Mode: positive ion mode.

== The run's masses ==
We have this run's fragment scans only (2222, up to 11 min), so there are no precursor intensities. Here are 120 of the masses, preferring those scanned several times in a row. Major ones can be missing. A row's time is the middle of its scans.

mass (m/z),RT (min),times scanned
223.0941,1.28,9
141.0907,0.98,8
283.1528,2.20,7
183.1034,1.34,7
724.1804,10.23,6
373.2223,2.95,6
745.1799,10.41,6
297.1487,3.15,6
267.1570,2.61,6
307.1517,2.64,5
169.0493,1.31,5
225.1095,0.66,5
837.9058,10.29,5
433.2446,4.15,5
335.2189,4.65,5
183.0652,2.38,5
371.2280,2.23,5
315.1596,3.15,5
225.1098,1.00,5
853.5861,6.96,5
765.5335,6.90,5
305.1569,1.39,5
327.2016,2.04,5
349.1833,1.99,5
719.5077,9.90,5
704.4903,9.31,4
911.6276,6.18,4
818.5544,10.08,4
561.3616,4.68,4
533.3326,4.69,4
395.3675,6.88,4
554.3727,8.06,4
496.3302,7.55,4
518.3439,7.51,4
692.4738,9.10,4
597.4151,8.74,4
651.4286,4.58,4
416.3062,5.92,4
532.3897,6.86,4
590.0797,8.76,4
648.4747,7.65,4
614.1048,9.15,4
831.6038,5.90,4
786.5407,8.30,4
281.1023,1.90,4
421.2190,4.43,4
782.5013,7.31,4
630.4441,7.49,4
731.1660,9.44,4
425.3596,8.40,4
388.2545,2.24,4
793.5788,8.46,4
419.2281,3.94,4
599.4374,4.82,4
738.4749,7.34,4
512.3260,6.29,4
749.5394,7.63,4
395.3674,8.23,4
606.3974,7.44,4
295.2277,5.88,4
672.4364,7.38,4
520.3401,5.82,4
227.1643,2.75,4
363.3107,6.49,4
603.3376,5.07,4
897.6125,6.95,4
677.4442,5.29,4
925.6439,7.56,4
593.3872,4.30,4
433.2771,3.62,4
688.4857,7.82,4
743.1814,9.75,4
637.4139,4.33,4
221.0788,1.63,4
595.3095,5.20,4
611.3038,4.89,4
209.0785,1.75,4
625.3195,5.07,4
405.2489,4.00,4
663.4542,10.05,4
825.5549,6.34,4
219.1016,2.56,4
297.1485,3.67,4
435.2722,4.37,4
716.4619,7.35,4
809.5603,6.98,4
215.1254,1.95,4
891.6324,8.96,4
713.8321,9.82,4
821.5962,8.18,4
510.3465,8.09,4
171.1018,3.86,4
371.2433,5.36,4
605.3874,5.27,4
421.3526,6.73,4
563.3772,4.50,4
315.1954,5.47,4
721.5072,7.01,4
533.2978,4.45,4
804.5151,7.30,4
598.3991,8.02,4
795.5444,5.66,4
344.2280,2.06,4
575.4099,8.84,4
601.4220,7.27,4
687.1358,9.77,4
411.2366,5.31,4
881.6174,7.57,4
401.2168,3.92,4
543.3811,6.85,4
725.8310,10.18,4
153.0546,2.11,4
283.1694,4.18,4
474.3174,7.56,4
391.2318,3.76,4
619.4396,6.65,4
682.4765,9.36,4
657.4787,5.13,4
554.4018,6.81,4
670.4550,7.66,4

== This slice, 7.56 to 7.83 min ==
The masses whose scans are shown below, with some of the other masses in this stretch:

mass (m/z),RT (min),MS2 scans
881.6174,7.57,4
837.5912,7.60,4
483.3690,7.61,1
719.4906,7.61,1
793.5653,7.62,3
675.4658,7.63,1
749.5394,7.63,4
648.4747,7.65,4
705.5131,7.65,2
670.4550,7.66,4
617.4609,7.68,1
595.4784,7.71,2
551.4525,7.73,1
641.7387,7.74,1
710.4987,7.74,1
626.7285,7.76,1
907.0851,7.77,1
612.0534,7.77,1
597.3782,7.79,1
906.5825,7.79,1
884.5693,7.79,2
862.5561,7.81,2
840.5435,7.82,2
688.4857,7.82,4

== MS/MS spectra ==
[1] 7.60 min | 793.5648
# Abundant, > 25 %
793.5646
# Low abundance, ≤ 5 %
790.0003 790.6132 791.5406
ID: Tentative composition C40H82NaO13+. Another ion of the same compound would help confirm this.

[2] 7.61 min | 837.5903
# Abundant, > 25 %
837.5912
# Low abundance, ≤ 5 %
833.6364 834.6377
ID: Tentative composition C42H86NaO14+. Another ion of the same compound would help confirm this.

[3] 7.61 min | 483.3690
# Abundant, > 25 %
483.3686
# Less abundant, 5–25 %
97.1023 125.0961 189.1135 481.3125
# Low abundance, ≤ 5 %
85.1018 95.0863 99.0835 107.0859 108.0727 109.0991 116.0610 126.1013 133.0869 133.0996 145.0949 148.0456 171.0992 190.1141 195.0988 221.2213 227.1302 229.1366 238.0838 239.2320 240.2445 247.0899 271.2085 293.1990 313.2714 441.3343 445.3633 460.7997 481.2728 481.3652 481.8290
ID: Tentative composition C28H51O6+. This scan alone may not settle the call.

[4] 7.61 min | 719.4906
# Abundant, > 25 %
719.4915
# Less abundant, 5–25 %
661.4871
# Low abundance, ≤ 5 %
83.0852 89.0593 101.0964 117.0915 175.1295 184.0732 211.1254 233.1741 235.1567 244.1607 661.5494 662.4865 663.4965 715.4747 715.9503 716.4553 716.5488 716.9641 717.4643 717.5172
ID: Tentative composition C36H72NaO12+.

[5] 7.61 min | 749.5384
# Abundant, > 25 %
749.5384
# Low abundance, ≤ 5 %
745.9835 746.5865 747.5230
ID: Tentative composition C38H78NaO12+. Another ion of the same compound would help confirm this.

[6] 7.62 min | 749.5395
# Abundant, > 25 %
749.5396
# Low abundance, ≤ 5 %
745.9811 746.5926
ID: Tentative composition C38H78NaO12+. Another ion of the same compound would help confirm this.

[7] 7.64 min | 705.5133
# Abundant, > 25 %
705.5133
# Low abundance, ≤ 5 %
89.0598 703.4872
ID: Tentative composition C36H74NaO11+. Another ion of the same compound would help confirm this.

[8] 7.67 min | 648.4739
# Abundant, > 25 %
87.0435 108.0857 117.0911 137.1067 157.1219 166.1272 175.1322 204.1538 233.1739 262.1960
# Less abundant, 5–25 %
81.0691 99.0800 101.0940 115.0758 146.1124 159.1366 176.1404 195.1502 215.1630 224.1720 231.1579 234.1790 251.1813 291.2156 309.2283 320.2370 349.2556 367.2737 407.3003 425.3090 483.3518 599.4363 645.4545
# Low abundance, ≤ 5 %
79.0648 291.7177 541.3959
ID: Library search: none. No confident formula. Low-mass fragments fit 137.1067 C8H13N2+, 117.0911 C6H13O2+, 115.0758 C6H11O2+, 87.0435 C4H7O2+, 81.0691 C6H9+.

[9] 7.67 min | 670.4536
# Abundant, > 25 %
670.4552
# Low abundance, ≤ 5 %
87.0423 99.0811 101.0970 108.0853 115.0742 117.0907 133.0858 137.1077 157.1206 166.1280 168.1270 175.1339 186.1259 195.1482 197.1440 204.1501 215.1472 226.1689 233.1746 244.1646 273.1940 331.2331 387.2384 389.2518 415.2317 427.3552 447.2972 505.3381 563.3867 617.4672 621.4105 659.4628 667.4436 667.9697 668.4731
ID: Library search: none. No confident formula. Low-mass fragments fit 137.1077 C8H13N2+, 133.0858 C6H13O3+, 99.0811 C6H11O+. Possible markers: 133.0858 (polyethylene glycol unit).

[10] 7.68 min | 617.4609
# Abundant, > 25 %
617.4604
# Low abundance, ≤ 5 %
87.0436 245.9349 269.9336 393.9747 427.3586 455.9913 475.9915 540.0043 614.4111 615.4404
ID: Tentative composition C32H66NaO9+. Another ion of the same compound would help confirm this.

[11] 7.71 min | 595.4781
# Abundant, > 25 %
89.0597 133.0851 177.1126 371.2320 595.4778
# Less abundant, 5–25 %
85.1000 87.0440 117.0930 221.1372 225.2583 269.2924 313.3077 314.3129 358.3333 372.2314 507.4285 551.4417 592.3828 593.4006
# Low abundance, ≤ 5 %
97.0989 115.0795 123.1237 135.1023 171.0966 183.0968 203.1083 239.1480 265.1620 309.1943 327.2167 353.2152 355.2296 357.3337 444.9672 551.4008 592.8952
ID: Ion C32H67O9+, likely [M+H]+ of C32H66O9; structure open. This scan alone may not settle the call.
Ranked candidates for C32H66O9 [M+H]+:
  CCCCCCCCCCCCCCCCOCCOCCOCCOCCOCCOCCOCCOCCO: 0.31
  CCCCCCCCCCCCCCCCC(O)COCCOCCOCCOCCOCCOCCOCCO: 0.04
  other: 0.65
Peak assignments:
  87.0440 C4H7O2+
  135.1023 C6H15O3+
  225.2583 C16H33+
  239.1480 C10H23O6+
  327.2167 C18H31O5+
  595.4778 precursor

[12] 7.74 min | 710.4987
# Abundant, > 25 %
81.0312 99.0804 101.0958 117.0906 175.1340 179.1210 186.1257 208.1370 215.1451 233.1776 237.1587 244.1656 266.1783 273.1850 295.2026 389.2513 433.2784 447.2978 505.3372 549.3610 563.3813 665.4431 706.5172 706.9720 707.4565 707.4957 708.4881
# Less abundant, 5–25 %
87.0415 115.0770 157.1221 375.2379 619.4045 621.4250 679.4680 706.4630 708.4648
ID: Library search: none. No confident formula. Mass differences fit C2H7N to 665.4431. Low-mass fragments fit 157.1221 C9H17O2+, 99.0804 C6H11O+.

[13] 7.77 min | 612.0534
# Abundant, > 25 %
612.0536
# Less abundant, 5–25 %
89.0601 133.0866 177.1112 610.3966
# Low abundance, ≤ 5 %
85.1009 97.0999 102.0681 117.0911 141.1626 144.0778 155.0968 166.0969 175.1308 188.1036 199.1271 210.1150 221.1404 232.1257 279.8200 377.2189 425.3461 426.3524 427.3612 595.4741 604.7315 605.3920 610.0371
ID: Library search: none. No confident formula. Low-mass fragments fit 166.0969 C8H12N3O+, 133.0866 C6H13O3+, 117.0911 C6H13O2+, 89.0601 C4H9O2+, 85.1009 C6H13+. Possible markers: 133.0866 (polyethylene glycol unit), 89.0601 (polyethylene glycol unit).

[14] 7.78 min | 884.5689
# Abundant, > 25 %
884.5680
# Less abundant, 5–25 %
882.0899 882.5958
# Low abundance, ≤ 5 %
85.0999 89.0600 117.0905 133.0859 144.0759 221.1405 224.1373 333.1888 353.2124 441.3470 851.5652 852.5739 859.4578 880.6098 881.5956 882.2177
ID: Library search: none. No confident formula. Low-mass fragments fit 133.0859 C6H13O3+, 89.0600 C4H9O2+.

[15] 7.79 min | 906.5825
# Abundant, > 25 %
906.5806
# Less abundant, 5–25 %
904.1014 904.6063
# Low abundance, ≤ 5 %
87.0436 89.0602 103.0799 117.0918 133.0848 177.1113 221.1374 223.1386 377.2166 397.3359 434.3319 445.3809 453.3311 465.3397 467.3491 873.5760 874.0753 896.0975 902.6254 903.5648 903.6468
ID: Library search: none. No confident formula. Low-mass fragments fit 89.0602 C4H9O2+, 87.0436 C4H7O2+. Possible markers: 89.0602 (polyethylene glycol unit).

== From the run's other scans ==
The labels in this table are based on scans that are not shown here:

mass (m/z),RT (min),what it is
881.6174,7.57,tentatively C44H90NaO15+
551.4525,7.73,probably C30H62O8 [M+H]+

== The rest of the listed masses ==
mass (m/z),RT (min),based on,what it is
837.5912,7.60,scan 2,tentatively C42H86NaO14+
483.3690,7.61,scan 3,tentatively C28H51O6+
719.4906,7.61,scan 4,tentatively C36H72NaO12+
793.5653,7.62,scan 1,tentatively C40H82NaO13+
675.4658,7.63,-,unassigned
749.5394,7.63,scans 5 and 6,tentatively C38H78NaO12+
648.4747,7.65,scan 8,unassigned
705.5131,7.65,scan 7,tentatively C36H74NaO11+
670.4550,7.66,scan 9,unassigned
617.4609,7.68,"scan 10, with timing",probably [M+Na]+ of the molecule that gives 595.4784 (C32H66O9)
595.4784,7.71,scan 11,probably C32H66O9 [M+H]+
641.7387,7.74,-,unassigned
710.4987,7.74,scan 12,unassigned
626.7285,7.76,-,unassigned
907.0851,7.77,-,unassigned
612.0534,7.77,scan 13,unassigned
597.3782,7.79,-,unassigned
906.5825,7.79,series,"likely an ethoxylated polymer, one of a series 44.026 Da apart in neutral mass"
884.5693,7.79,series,"likely an ethoxylated polymer, one of a series 44.026 Da apart in neutral mass"
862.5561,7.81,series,"likely an ethoxylated polymer, one of a series 44.026 Da apart in neutral mass"
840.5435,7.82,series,"likely an ethoxylated polymer, one of a series 44.026 Da apart in neutral mass"
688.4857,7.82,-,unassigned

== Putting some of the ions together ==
- At 7.71 min, 2 masses probably come from one molecule, C32H66O9: 595.4784 [M+H]+ and 617.4609 [M+Na]+.